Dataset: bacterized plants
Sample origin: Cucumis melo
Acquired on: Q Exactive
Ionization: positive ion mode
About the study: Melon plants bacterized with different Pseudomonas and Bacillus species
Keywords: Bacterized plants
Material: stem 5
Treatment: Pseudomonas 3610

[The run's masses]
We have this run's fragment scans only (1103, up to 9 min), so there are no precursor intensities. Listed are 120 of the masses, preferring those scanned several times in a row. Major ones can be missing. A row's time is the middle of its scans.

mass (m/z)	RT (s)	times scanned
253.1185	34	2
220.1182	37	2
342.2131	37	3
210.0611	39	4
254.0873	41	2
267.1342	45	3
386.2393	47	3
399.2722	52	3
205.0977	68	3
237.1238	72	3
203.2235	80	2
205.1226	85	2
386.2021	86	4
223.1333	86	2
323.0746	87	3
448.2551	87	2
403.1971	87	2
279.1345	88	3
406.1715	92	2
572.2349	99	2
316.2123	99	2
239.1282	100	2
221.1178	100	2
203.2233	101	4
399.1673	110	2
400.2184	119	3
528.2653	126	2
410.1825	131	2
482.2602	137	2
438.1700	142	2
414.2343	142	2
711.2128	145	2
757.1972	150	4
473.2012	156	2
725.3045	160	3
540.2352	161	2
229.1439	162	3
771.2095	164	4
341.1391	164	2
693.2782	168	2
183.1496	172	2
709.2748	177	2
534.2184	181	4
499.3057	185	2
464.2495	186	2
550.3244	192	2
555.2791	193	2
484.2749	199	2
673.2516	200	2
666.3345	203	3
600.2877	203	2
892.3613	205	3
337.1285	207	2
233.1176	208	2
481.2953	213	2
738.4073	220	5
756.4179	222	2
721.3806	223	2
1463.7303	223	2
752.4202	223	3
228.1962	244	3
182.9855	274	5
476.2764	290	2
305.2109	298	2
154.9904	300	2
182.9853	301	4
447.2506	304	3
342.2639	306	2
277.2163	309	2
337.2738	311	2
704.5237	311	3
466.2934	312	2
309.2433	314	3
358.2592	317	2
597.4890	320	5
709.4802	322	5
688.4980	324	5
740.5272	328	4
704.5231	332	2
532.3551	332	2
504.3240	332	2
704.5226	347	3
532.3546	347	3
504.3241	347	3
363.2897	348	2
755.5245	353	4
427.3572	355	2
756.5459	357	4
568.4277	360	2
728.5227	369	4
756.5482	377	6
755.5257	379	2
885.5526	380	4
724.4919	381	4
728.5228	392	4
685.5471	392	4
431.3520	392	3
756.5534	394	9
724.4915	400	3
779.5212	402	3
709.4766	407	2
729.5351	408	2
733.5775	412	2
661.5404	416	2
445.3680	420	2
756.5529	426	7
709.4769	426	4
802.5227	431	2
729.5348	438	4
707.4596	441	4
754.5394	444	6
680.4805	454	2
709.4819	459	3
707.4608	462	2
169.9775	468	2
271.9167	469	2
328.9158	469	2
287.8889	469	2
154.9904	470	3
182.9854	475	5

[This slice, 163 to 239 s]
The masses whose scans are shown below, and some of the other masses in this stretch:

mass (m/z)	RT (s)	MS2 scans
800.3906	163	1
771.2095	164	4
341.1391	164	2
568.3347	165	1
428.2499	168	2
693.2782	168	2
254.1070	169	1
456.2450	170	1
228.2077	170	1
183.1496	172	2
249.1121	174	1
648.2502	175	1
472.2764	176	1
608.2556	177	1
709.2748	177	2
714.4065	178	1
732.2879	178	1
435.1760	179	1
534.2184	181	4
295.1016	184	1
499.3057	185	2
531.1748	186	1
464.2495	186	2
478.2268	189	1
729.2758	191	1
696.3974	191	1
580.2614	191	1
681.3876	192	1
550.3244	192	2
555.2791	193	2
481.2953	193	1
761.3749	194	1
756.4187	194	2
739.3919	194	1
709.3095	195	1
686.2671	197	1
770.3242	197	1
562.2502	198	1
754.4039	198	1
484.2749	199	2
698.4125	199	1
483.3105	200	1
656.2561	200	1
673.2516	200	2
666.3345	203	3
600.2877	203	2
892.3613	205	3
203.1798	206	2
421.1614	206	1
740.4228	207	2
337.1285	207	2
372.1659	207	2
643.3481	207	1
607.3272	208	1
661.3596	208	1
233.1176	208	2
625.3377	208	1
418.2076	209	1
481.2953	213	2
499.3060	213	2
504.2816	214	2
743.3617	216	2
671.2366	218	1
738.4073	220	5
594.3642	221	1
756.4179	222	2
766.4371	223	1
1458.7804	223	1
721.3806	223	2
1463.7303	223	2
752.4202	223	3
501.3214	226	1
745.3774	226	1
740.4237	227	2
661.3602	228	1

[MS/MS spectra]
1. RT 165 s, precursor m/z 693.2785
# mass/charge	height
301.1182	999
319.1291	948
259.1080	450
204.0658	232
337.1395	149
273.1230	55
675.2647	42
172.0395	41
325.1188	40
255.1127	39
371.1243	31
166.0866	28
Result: Likely formula C35H40N4O11 ([M+H]+, ion C35H41N4O11+).
Structure candidates for C35H40N4O11 [M+H]+, most likely first:
COC(=O)C1C(=O)c2c([nH]c(Cc3[nH]c(C=O)c(C)c3CCO)c2C)C1c1[nH]c(C=C2NC(=O)C(C(O)CO)=C2CO)c(C)c1CCC(=O)O (in silico), p=11%
none of these, p=89%
Annotated peaks:
675.2647 C35H39N4O10+ (H2O lost)
337.1395 C16H21N2O6+
325.1188 C18H17N2O4+
319.1291 C16H19N2O5+
301.1182 C16H17N2O4+
273.1230 C15H17N2O3+
259.1080 C14H15N2O3+
204.0658 C11H10NO3+
172.0395 C10H6NO2+

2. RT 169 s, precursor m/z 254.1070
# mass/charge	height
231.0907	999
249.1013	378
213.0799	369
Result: Reads as metal adduct ion.

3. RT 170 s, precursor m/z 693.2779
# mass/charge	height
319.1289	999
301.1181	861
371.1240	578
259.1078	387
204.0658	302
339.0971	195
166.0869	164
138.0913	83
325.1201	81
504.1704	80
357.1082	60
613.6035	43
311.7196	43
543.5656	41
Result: Best ion formula, uncertain: C35H41N4O11+.
Annotated peaks:
371.1240 C19H19N2O6+
357.1082 C18H17N2O6+
339.0971 C18H15N2O5+
319.1289 C16H19N2O5+
301.1181 C16H17N2O4+
259.1078 C14H15N2O3+
204.0658 C11H10NO3+
166.0869 C9H12NO2+
138.0913 C8H12NO+

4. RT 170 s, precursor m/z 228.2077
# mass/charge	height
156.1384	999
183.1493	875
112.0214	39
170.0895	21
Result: Best ion formula, uncertain: C12H26N3O+. This scan alone may not settle the call.
Annotated peaks:
183.1493 C10H19N2O+ (C2H7N lost)
156.1384 C9H18NO+ (C3H8N2 lost)

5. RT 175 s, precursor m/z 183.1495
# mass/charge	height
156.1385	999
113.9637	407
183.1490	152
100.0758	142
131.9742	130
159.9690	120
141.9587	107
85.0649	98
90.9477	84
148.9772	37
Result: Likely formula C10H18N2O ([M+H]+, ion C10H19N2O+). This scan alone may not settle the call.
Annotated peaks:
183.1490 C10H19N2O+ (precursor)
156.1385 C9H18NO+ (HCN lost)
100.0758 C5H10NO+ (C5H9N lost)
85.0649 C5H9O+ (C5H10N2 lost)

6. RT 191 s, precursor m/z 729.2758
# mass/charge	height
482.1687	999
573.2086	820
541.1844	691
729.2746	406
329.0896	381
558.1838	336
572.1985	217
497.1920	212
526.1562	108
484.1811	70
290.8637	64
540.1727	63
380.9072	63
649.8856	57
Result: Likely formula C36H42N4O11 ([M+Na]+, ion C36H42N4NaO11+). This ion alone may not settle the call.
Annotated peaks:
729.2746 C36H42N4NaO11+ (precursor)
558.1838 C28H29N3NaO8+
540.1727 C28H27N3NaO7+
526.1562 C24H27N2NaO10+•
482.1687 C26H25N3NaO5+

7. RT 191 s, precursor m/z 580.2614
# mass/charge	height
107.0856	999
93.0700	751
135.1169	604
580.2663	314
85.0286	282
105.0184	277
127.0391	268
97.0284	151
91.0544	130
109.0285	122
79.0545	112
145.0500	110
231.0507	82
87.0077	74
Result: Likely formula C25H38O14 ([M+NH4]+, ion C25H42NO14+). Class: Prenol lipids.
Annotated peaks:
580.2663 C25H42NO14+ (precursor)
231.0507 C9H11O7+
145.0500 C6H9O4+
135.1169 C10H15+
127.0391 C6H7O3+
109.0285 C6H5O2+
107.0856 C8H11+
105.0184 C3H5O4+
97.0284 C5H5O2+
93.0700 C7H9+
91.0544 C7H7+
87.0077 C3H3O3+
85.0286 C4H5O2+
79.0545 C6H7+

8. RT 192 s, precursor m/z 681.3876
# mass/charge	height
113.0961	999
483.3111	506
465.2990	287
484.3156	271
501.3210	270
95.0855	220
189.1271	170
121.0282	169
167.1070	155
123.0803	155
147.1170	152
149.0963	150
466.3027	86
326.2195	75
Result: Tentatively CC(C)(O)CCC(=O)C(C)(O)C1C(O)CC2(C)C3CC=C4C(CC(OC5OC(CO)C(O)C(O)C5O)C(=O)C4(C)C)C3(C)C(=O)CC12C or a related isomer (C36H56O12, [M+H]+). Class: Steroids and steroid derivatives.
Annotated peaks:
501.3210 C30H45O6+
483.3111 C30H43O5+
189.1271 C13H17O+
167.1070 C10H15O2+
149.0963 C10H13O+
147.1170 C11H15+
123.0803 C8H11O+
121.0282 C7H5O2+
113.0961 C7H13O+
95.0855 C7H11+

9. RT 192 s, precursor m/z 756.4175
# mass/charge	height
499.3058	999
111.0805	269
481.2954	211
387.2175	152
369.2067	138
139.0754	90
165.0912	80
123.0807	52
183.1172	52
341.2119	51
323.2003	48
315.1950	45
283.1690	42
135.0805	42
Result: Likely formula C38H58O14 ([M+NH4]+, ion C38H62NO14+). Class: Steroids and steroid derivatives.
Structure candidates for C38H58O14 [M+NH4]+, most likely first:
CC(=O)OC(C)(C)C=CC(=O)C(C)(O)C1C(O)CC2(C)C3C(O)C=C4C(CC(OC5OC(CO)C(O)C(O)C5O)C(O)C4(C)C)C3(C)C(=O)CC12C (in silico), p=10%
none of these, p=90%
Annotated peaks:
499.3058 C30H43O6+
387.2175 C23H31O5+
369.2067 C23H29O4+
341.2119 C22H29O3+
323.2003 C22H27O2+
315.1950 C20H27O3+
283.1690 C19H23O2+
183.1172 C14H15+
165.0912 C10H13O2+
139.0754 C8H11O2+
135.0805 C9H11O+
123.0807 C8H11O+
111.0805 C7H11O+

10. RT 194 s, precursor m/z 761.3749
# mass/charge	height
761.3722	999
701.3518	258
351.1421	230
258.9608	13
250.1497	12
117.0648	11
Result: Comes out with scan 9, and the two masses fit one molecule, C38H58O14, as [M+NH4]+ there and [M+Na]+ here. The ion is then C38H58NaO14+.
Annotated peaks:
761.3722 C38H58NaO14+ (precursor)
701.3518 C36H54NaO12+ (C2H4O2 lost)
351.1421 C16H24NaO7+

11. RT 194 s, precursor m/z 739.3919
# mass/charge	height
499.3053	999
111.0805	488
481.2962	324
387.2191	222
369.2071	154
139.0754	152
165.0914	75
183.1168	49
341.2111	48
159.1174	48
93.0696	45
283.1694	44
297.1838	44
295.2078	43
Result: Comes out with scan 9, and the two masses fit one molecule, C38H58O14, as [M+NH4]+ there and [M+H]+ here. The ion is then C38H59O14+.
Structure candidates for C38H58O14 [M+H]+, most likely first:
CC(=O)OC(C)(C)C=CC(=O)C(C)(O)C1C(O)CC2(C)C3C(O)C=C4C(CC(OC5OC(CO)C(O)C(O)C5O)C(O)C4(C)C)C3(C)C(=O)CC12C (in silico), p=15%
none of these, p=85%
Annotated peaks:
499.3053 C30H43O6+
481.2962 C30H41O5+
369.2071 C23H29O4+
341.2111 C22H29O3+
283.1694 C19H23O2+
183.1168 C14H15+
165.0914 C10H13O2+
159.1174 C12H15+
139.0754 C8H11O2+
111.0805 C7H11O+
93.0696 C7H9+

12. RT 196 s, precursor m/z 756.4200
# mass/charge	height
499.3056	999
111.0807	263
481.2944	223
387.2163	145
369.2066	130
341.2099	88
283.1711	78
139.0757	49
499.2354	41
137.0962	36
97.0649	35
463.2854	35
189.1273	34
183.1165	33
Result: Likely formula C38H58O14 ([M+NH4]+, ion C38H62NO14+). Class: Steroids and steroid derivatives.
Structure candidates for C38H58O14 [M+NH4]+, most likely first:
CC(=O)OC(C)(C)C=CC(=O)C(C)(O)C1C(O)CC2(C)C3C(O)C=C4C(CC(OC5OC(CO)C(O)C(O)C5O)C(O)C4(C)C)C3(C)C(=O)CC12C (in silico), p=10%
none of these, p=90%
Annotated peaks:
499.3056 C30H43O6+
387.2163 C23H31O5+
369.2066 C23H29O4+
139.0757 C8H11O2+
111.0807 C7H11O+

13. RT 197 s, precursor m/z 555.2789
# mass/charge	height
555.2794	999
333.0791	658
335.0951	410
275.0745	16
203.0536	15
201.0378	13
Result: Likely formula C26H44O11 ([M+Na]+, ion C26H44NaO11+).
Annotated peaks:
555.2794 C26H44NaO11+ (precursor)
335.0951 C11H20NaO10+
333.0791 C11H18NaO10+

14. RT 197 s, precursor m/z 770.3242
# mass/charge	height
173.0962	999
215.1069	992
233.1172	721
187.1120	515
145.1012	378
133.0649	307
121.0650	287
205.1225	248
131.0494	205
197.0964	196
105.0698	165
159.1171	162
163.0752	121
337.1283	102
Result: Small ions: 159.1171 C12H15+, 145.1012 C11H13+, 121.0650 C8H9O+, 105.0698 C8H9+. No formula scored well. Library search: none.

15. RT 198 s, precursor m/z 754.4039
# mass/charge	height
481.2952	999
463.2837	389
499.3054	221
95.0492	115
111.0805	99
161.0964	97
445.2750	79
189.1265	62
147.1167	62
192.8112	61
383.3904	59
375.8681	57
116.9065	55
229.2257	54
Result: Likely formula C38H56O14 ([M+NH4]+, ion C38H60NO14+). This scan alone may not settle the call.
Annotated peaks:
499.3054 C30H43O6+
481.2952 C30H41O5+
161.0964 C11H13O+
147.1167 C11H15+
111.0805 C7H11O+
95.0492 C6H7O+

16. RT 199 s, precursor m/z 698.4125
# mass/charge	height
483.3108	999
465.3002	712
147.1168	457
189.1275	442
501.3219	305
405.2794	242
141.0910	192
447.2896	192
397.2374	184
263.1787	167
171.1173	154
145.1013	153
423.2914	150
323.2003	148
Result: Ion formula C36H60NO12+; adduct and structure open.
Annotated peaks:
501.3219 C30H45O6+
323.2003 C22H27O2+
263.1787 C20H23+
189.1275 C13H17O+
171.1173 C13H15+
147.1168 C11H15+
145.1013 C11H13+
141.0910 C8H13O2+

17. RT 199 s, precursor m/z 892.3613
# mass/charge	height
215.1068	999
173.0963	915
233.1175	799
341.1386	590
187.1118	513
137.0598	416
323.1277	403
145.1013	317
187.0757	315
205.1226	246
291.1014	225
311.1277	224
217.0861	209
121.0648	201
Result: Best ion formula, uncertain: C43H58NO19+. This scan alone may not settle the call.
Annotated peaks:
341.1386 C20H21O5+
323.1277 C20H19O4+
311.1277 C19H19O4+
291.1014 C19H15O3+
233.1175 C14H17O3+
217.0861 C13H13O3+
215.1068 C14H15O2+
205.1226 C13H17O2+
187.1118 C13H15O+
187.0757 C12H11O2+
173.0963 C12H13O+
145.1013 C11H13+
137.0598 C8H9O2+
121.0648 C8H9O+

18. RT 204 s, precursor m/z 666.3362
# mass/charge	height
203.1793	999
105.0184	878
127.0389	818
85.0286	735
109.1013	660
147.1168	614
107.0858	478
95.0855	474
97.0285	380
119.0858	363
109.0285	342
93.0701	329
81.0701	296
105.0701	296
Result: Likely formula C30H48O15 ([M+NH4]+, ion C30H52NO15+). This scan alone may not settle the call.
Annotated peaks:
203.1793 C15H23+
147.1168 C11H15+
127.0389 C6H7O3+
119.0858 C9H11+
109.1013 C8H13+
109.0285 C6H5O2+
107.0858 C8H11+
105.0701 C8H9+
105.0184 C3H5O4+
97.0285 C5H5O2+
95.0855 C7H11+
93.0701 C7H9+
85.0286 C4H5O2+
81.0701 C6H9+

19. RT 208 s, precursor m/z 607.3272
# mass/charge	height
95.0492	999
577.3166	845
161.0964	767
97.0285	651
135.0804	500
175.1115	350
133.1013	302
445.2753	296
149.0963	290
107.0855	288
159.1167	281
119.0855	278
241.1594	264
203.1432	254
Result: Best ion formula, uncertain: C36H47O8+. This ion alone may not settle the call.
Annotated peaks:
577.3166 C35H45O7+ (CH2O lost)
445.2753 C30H37O3+
241.1594 C17H21O+
203.1432 C14H19O+
175.1115 C12H15O+
161.0964 C11H13O+
159.1167 C12H15+
149.0963 C10H13O+
135.0804 C9H11O+
133.1013 C10H13+
119.0855 C9H11+
107.0855 C8H11+
97.0285 C5H5O2+
95.0492 C6H7O+

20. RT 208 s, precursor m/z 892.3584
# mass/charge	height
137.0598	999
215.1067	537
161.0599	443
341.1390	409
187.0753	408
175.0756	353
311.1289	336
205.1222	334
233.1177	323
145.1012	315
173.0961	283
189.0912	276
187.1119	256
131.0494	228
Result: Best ion formula, uncertain: C43H58NO19+. This scan alone may not settle the call.
Annotated peaks:
341.1390 C20H21O5+
311.1289 C19H19O4+
233.1177 C14H17O3+
215.1067 C14H15O2+
205.1222 C13H17O2+
189.0912 C12H13O2+
187.1119 C13H15O+
187.0753 C12H11O2+
175.0756 C11H11O2+
173.0961 C12H13O+
161.0599 C10H9O2+
145.1012 C11H13+
137.0598 C8H9O2+
131.0494 C9H7O+

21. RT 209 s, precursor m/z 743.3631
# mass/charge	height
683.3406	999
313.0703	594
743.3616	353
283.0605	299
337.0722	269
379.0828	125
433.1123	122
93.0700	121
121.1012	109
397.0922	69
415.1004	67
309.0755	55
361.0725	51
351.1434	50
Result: Tentatively Cucurbitacin B 2-O-beta-D-glucoside, CC(=O)OC(C)(C)C=CC(=O)C(C)(O)C1C(O)CC2(C)C3CC=C4C(CC(OC5OC(CO)C(O)C(O)C5O)C(=O)C4(C)C)C3(C)C(=O)CC12C or a related isomer (C38H56O13, [M+Na]+). Class: Steroids and steroid derivatives. This scan alone may not settle the call.
Structure candidates for C38H56O13 [M+Na]+, most likely first:
Cucurbitacin B 2-O-beta-D-glucoside, CC(=O)OC(C)(C)C=CC(=O)C(C)(O)C1C(O)CC2(C)C3CC=C4C(CC(OC5OC(CO)C(O)C(O)C5O)C(=O)C4(C)C)C3(C)C(=O)CC12C, p=22%
CC(=O)OC(C)(C)C=CC(=O)C(C)(O)C1C(O)CC2(C)C3CC=C4C(CC5OC6OC(CO)C(O)C(O)C6OC5(O)C4(C)C)C3(C)C(=O)CC12C, p=4%
none of these, p=74%
Annotated peaks:
743.3616 C38H56NaO13+ (precursor)
683.3406 C36H52NaO11+ (C2H4O2 lost)
415.1004 C19H20NaO9+
397.0922 C21H17O8+
379.0828 C21H15O7+
351.1434 C18H23O7+
337.0722 C19H13O6+
313.0703 C17H13O6+
309.0755 C18H13O5+
283.0605 C16H11O5+
121.1012 C9H13+
93.0700 C7H9+

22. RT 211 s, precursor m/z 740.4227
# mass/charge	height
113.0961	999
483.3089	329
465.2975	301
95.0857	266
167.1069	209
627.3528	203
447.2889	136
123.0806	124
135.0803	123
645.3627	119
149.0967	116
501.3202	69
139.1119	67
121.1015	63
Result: Likely Arvenin II, CC(=O)OC(C)(C)CCC(=O)C(C)(O)C1C(O)CC2(C)C3CC=C4C(CC(OC5OC(CO)C(O)C(O)C5O)C(=O)C4(C)C)C3(C)C(=O)CC12C or a close isomer (C38H58O13, [M+NH4]+). Class: Steroids and steroid derivatives.
Structure candidates for C38H58O13 [M+NH4]+, most likely first:
Arvenin II, CC(=O)OC(C)(C)CCC(=O)C(C)(O)C1C(O)CC2(C)C3CC=C4C(CC(OC5OC(CO)C(O)C(O)C5O)C(=O)C4(C)C)C3(C)C(=O)CC12C, p=12%
none of these, p=88%
Annotated peaks:
645.3627 C36H53O10+
627.3528 C36H51O9+
501.3202 C30H45O6+
483.3089 C30H43O5+
167.1069 C10H15O2+
149.0967 C10H13O+
139.1119 C9H15O+
135.0803 C9H11O+
123.0806 C8H11O+
121.1015 C9H13+
113.0961 C7H13O+
95.0857 C7H11+

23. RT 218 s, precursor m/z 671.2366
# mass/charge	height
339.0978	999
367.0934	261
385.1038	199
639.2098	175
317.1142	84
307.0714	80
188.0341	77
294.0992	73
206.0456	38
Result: Best ion formula, uncertain: C35H35N4O10+.
Annotated peaks:
639.2098 C34H31N4O9+ (CH4O lost)
385.1038 C19H17N2O7+
367.0934 C19H15N2O6+
339.0978 C18H15N2O5+
317.1142 C16H17N2O5+
307.0714 C17H11N2O4+
188.0341 C10H6NO3+

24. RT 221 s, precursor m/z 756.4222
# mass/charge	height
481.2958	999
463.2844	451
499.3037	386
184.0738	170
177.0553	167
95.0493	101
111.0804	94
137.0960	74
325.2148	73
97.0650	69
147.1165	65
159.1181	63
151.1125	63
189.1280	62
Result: Small ions: 151.1125 C10H15O+, 147.1165 C11H15+, 137.0960 C9H13O+, 111.0804 C7H11O+, 97.0650 C6H9O+, 95.0493 C6H7O+. No formula scored well. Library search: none.

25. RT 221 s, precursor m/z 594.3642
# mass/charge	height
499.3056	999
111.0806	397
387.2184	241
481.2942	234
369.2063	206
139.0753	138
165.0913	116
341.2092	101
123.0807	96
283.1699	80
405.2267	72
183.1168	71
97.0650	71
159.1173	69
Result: Tentatively CC(=O)OC(C)(C)C=CC(=O)C(C)(O)C1C(O)CC2(C)C3C(O)C=C4C(CC(O)C(O)C4(C)C)C3(C)C(=O)CC12C or a related isomer (C32H48O9, [M+NH4]+). Class: Steroids and steroid derivatives.
Structure candidates for C32H48O9 [M+NH4]+, most likely first:
CC(=O)OC(C)(C)C=CC(=O)C(C)(O)C1C(O)CC2(C)C3C(O)C=C4C(CC(O)C(O)C4(C)C)C3(C)C(=O)CC12C, p=34%
CC(=O)OC1C(C(C)(O)C(=O)C=CC(C)(C)O)C2(C)CC(=O)C3(C)C4CC(O)C(O)C(C)(C)C4=CCC3C2(C)C1O, p=5%
CC(=O)OC(C)(C)C=CC(=O)C(C)(O)C1C(O)CC2(C)C3CC=C(C(C)C)C(CC(=O)CO)C3(CO)C(=O)CC12C, p=4%
CC(=O)OC1C(O)C(C(C)(O)C(=O)C=CC(C)(C)O)C2(C)CC(=O)C3(C)C4CC(O)C(O)C(C)(C)C4=CCC3C12C, p=4%
none of these, p=53%
Annotated peaks:
499.3056 C30H43O6+
481.2942 C30H41O5+
405.2267 C23H33O6+
387.2184 C23H31O5+
283.1699 C19H23O2+
183.1168 C14H15+
165.0913 C10H13O2+
159.1173 C12H15+
139.0753 C8H11O2+
123.0807 C8H11O+
111.0806 C7H11O+
97.0650 C6H9O+

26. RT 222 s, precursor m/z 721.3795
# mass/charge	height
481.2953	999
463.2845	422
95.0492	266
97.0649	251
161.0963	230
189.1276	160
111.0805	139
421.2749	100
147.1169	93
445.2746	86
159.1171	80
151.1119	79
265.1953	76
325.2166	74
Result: Putatively Cucurbitacin B 2-O-beta-D-glucoside (C38H56O13, [M+H]+): CC(=O)OC(C)(C)C=CC(=O)C(C)(O)C1C(O)CC2(C)C3CC=C4C(CC(OC5OC(CO)C(O)C(O)C5O)C(=O)C4(C)C)C3(C)C(=O)CC12C A positional isomer or stereoisomer could give the same spectrum. Belongs to Lipids and lipid-like molecules / Steroids and steroid derivatives.
Annotated peaks:
481.2953 C30H41O5+
463.2845 C30H39O4+
421.2749 C28H37O3+
325.2166 C22H29O2+
265.1953 C20H25+
189.1276 C13H17O+
161.0963 C11H13O+
159.1171 C12H15+
151.1119 C10H15O+
147.1169 C11H15+
111.0805 C7H11O+
97.0649 C6H9O+
95.0492 C6H7O+

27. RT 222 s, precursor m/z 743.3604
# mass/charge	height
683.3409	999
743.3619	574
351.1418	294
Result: Likely Cucurbitacin B 2-O-beta-D-glucoside, CC(=O)OC(C)(C)C=CC(=O)C(C)(O)C1C(O)CC2(C)C3CC=C4C(CC(OC5OC(CO)C(O)C(O)C5O)C(=O)C4(C)C)C3(C)C(=O)CC12C or a close isomer (C38H56O13, [M+Na]+). Class: Steroids and steroid derivatives.
Structure candidates for C38H56O13 [M+Na]+, most likely first:
Cucurbitacin B 2-O-beta-D-glucoside, CC(=O)OC(C)(C)C=CC(=O)C(C)(O)C1C(O)CC2(C)C3CC=C4C(CC(OC5OC(CO)C(O)C(O)C5O)C(=O)C4(C)C)C3(C)C(=O)CC12C, p=49%
CC(=O)OC(C)(C)C=CC(=O)C(C)(O)C1C(OC2OC(CO)C(O)C(O)C2O)CC2(C)C3CC=C4C(CC(O)C(=O)C4(C)C)C3(C)C(=O)CC12C, p=5%
CC(=O)OC(C)(C)C=CC(=O)C(C)(O)C1C(O)CC2(C)C3CC=C4C(CC5OC6OC(CO)C(O)C(O)C6OC5(O)C4(C)C)C3(C)C(=O)CC12C, p=5%
none of these, p=41%
Annotated peaks:
743.3619 C38H56NaO13+ (precursor)
683.3409 C36H52NaO11+ (C2H4O2 lost)
351.1418 C16H24NaO7+

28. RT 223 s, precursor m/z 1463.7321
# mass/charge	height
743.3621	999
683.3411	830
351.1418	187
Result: Comes out with scan 26, and the two masses fit one molecule, C38H56O13, as [M+H]+ there and [2M+Na]+ here. That would make the ion C76H112NaO26+.

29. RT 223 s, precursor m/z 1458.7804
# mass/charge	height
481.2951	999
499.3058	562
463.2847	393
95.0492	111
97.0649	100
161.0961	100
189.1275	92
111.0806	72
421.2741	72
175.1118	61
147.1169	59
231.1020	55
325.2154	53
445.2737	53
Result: Comes out with scan 26, and together they fit one molecule, C38H56O13, as [M+H]+ there and [2M+NH4]+ here. Tentatively Cucurbitacin B 2-O-beta-D-glucoside, CC(=O)OC(C)(C)C=CC(=O)C(C)(O)C1C(O)CC2(C)C3CC=C4C(CC(OC5OC(CO)C(O)C(O)C5O)C(=O)C4(C)C)C3(C)C(=O)CC12C or a related isomer (C38H56O13, [2M+NH4]+). Class: Steroids and steroid derivatives. This ion alone may not settle the call.
Annotated peaks:
499.3058 C30H43O6+
481.2951 C30H41O5+
463.2847 C30H39O4+
445.2737 C30H37O3+
421.2741 C28H37O3+
325.2154 C22H29O2+
231.1020 C14H15O3+
189.1275 C13H17O+
175.1118 C12H15O+
161.0961 C11H13O+
147.1169 C11H15+
111.0806 C7H11O+
97.0649 C6H9O+
95.0492 C6H7O+

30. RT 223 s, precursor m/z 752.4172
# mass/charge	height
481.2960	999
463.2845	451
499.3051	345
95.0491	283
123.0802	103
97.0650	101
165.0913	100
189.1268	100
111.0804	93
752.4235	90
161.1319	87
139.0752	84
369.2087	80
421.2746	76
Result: Small ions: 165.0913 C10H13O2+, 161.1319 C12H17+, 123.0802 C8H11O+, 111.0804 C7H11O+, 97.0650 C6H9O+, 95.0491 C6H7O+. Tentative formulas, best first: C46H58NO8+, score 0.33. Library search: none.

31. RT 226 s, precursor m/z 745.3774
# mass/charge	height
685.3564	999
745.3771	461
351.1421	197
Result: Likely formula C38H58O13 ([M+Na]+, ion C38H58NaO13+).
Structure candidates for C38H58O13 [M+Na]+, most likely first:
Arvenin II, CC(=O)OC(C)(C)CCC(=O)C(C)(O)C1C(O)CC2(C)C3CC=C4C(CC(OC5OC(CO)C(O)C(O)C5O)C(=O)C4(C)C)C3(C)C(=O)CC12C, p=21%
none of these, p=79%
Annotated peaks:
745.3771 C38H58NaO13+ (precursor)
685.3564 C36H54NaO11+ (C2H4O2 lost)
351.1421 C16H24NaO7+

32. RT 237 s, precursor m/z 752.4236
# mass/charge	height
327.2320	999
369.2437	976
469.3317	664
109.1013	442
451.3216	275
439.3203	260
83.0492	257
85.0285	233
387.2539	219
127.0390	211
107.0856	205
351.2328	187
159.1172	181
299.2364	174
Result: Likely formula C39H58O13 ([M+NH4]+, ion C39H62NO13+). This scan alone may not settle the call.
Annotated peaks:
469.3317 C30H45O4+
451.3216 C30H43O3+
439.3203 C29H43O3+
387.2539 C24H35O4+
369.2437 C24H33O3+
351.2328 C24H31O2+
327.2320 C22H31O2+
299.2364 C21H31O+
159.1172 C12H15+
127.0390 C6H7O3+
109.1013 C8H13+
107.0856 C8H11+
85.0285 C4H5O2+
83.0492 C5H7O+

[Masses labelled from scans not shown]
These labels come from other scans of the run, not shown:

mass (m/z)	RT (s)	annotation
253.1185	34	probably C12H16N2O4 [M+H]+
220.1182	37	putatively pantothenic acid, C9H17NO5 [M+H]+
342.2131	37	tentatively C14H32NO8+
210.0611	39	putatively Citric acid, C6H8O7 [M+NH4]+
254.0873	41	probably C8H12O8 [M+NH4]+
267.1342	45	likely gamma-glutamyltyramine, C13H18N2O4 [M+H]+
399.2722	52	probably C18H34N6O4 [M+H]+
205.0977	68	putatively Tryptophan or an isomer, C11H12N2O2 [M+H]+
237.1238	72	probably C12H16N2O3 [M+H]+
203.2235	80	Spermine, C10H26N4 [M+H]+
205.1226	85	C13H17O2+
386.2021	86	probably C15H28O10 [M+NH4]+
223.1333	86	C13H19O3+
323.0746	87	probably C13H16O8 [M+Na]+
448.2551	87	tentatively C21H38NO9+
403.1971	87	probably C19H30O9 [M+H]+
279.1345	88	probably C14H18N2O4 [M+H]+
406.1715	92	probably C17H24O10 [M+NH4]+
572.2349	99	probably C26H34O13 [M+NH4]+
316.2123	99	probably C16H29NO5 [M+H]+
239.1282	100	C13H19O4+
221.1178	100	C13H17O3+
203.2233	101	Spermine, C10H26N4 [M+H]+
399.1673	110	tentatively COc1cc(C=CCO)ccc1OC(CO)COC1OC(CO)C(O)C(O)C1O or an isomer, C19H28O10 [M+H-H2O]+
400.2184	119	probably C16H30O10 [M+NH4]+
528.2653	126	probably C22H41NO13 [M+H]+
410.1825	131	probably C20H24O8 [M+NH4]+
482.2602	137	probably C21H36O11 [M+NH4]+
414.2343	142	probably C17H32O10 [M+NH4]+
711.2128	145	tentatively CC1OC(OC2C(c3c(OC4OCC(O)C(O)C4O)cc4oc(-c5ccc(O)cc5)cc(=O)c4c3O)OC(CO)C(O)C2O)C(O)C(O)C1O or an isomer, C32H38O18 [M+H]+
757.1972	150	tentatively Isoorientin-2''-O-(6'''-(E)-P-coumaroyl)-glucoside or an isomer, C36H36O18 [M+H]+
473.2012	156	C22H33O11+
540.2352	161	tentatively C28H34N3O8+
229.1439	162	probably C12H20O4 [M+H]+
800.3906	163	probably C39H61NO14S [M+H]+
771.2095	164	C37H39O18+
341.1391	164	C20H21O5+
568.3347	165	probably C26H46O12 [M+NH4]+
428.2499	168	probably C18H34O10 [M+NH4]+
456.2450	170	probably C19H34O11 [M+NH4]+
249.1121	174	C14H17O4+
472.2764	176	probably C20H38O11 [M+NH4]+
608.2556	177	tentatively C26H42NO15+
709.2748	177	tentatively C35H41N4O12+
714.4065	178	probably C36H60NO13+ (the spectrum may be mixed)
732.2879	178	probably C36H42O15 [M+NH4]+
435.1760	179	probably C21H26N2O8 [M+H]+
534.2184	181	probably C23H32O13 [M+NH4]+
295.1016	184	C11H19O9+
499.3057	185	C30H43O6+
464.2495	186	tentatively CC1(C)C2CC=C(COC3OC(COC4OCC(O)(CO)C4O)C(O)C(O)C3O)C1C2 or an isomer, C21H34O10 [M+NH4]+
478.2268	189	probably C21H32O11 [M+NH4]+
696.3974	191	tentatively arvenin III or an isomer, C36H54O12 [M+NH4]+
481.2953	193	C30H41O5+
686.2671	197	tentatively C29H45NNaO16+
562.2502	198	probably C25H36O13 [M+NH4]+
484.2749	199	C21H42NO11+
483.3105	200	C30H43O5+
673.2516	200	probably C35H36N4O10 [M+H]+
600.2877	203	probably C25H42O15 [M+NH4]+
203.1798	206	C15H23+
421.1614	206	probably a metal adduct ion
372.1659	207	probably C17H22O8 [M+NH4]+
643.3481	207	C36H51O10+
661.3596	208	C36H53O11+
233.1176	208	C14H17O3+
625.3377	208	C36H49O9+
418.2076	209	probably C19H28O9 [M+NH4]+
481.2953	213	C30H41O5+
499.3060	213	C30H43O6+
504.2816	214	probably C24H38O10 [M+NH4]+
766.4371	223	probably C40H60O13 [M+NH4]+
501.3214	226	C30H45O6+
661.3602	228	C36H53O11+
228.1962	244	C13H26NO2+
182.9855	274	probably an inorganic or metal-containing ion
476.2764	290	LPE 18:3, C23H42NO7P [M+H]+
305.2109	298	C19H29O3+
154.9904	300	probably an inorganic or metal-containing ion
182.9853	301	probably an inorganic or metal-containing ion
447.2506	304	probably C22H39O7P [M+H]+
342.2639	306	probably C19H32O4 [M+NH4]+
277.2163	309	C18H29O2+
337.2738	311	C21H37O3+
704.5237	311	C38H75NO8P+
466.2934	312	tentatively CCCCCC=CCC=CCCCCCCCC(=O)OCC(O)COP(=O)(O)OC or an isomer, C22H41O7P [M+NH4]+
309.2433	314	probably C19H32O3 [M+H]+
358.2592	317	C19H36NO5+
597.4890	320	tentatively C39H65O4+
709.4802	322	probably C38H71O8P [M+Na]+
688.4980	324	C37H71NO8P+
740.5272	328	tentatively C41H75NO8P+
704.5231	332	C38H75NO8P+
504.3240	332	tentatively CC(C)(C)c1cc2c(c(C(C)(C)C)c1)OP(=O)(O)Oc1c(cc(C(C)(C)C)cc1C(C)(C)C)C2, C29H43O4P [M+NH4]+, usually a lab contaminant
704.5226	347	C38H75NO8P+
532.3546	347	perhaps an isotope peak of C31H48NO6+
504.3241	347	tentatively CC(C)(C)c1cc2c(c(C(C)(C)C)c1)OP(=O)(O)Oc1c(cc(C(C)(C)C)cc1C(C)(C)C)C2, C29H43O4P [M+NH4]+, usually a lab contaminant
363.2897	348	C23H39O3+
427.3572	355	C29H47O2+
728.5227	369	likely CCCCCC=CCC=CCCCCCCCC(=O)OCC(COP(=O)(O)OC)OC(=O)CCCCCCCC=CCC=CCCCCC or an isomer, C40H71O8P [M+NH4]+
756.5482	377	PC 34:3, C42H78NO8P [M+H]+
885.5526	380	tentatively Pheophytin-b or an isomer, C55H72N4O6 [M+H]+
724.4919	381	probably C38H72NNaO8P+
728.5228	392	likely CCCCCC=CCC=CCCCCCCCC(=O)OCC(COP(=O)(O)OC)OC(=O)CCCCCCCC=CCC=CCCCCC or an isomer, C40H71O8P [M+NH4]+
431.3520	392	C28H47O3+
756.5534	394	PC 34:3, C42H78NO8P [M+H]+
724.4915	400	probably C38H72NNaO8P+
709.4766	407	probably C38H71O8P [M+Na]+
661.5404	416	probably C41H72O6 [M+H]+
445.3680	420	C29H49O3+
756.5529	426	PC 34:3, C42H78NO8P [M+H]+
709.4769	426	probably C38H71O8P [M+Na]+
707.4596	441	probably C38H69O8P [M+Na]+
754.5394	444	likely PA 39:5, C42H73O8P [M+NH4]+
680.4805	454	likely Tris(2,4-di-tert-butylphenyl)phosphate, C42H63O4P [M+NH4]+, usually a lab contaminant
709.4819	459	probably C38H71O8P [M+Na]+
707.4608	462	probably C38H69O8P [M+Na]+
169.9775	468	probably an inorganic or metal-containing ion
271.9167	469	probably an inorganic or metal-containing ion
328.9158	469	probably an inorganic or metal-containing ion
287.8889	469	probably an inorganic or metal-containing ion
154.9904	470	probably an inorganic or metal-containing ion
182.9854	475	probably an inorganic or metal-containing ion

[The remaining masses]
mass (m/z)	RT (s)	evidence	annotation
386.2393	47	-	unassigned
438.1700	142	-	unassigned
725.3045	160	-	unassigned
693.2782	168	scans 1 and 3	probably C35H40N4O11 [M+H]+
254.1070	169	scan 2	probably a metal adduct ion
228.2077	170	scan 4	tentatively C12H26N3O+
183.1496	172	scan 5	probably C10H18N2O [M+H]+
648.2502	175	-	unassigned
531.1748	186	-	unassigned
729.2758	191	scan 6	probably C36H42N4O11 [M+Na]+
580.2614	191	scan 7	probably C25H38O14 [M+NH4]+
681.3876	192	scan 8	tentatively CC(C)(O)CCC(=O)C(C)(O)C1C(O)CC2(C)C3CC=C4C(CC(OC5OC(CO)C(O)C(O)C5O)C(=O)C4(C)C)C3(C)C(=O)CC12C or an isomer, C36H56O12 [M+H]+
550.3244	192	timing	probably [M+NH4]+ of the molecule that gives 555.2791 (C26H44O11)
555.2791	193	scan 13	probably C26H44O11 [M+Na]+
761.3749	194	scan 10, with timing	probably [M+Na]+ of the molecule that gives 739.3919 (C38H58O14)
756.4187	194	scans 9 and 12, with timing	probably [M+NH4]+ of the molecule that gives 739.3919 (C38H58O14)
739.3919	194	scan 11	probably C38H58O14 [M+H]+
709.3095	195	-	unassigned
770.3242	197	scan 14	unassigned
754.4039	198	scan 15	probably C38H56O14 [M+NH4]+
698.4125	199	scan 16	C36H60NO12+
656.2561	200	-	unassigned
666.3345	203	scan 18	probably C30H48O15 [M+NH4]+
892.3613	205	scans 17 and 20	tentatively C43H58NO19+
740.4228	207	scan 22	likely Arvenin II or an isomer, C38H58O13 [M+NH4]+
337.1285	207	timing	probably [M+H-H2O]+ of the molecule that gives 372.1659 (C17H22O8)
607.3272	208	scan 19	tentatively C36H47O8+
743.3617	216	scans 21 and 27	likely Cucurbitacin B 2-O-beta-D-glucoside or an isomer, C38H56O13 [M+Na]+
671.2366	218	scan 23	tentatively C35H35N4O10+
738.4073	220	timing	probably [M+NH4]+ of the molecule that gives 721.3806 (putatively Cucurbitacin B 2-O-beta-D-glucoside or an isomer)
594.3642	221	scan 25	tentatively CC(=O)OC(C)(C)C=CC(=O)C(C)(O)C1C(O)CC2(C)C3C(O)C=C4C(CC(O)C(O)C4(C)C)C3(C)C(=O)CC12C or an isomer, C32H48O9 [M+NH4]+
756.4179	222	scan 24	unassigned
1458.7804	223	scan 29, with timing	probably [2M+NH4]+ of the molecule that gives 721.3806 (putatively Cucurbitacin B 2-O-beta-D-glucoside or an isomer)
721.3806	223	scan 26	putatively Cucurbitacin B 2-O-beta-D-glucoside or an isomer, C38H56O13 [M+H]+
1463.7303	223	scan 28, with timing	probably [2M+Na]+ of the molecule that gives 721.3806 (putatively Cucurbitacin B 2-O-beta-D-glucoside or an isomer)
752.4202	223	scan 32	probably C39H58O13 [M+NH4]+
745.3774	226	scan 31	probably C38H58O13 [M+Na]+
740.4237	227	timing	probably [M+NH4]+ of the molecule that gives 745.3774 (C38H58O13)
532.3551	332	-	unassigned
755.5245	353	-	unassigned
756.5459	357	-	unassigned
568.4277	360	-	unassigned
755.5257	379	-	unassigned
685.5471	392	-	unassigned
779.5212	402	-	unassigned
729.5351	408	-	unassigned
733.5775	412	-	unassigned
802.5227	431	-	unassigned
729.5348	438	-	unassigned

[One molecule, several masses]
- At 193 s, 2 masses probably come from one molecule, C26H44O11: 555.2791 [M+Na]+ and 550.3244 [M+NH4]+.
- At 194 s, 3 masses probably come from one molecule, C38H58O14: 739.3919 [M+H]+, 761.3749 [M+Na]+ and 756.4187 [M+NH4]+.
- At 207 s, 2 masses probably come from one molecule, C17H22O8: 372.1659 [M+NH4]+ and 337.1285 [M+H-H2O]+.
- At 223 s, 4 masses probably come from one molecule, putatively Cucurbitacin B 2-O-beta-D-glucoside or an isomer (C38H56O13): 721.3806 [M+H]+, 738.4073 [M+NH4]+, 1463.7303 [2M+Na]+ and 1458.7804 [2M+NH4]+.
- At 226 s, 2 masses probably come from one molecule, C38H58O13: 745.3774 [M+Na]+ and 740.4237 [M+NH4]+.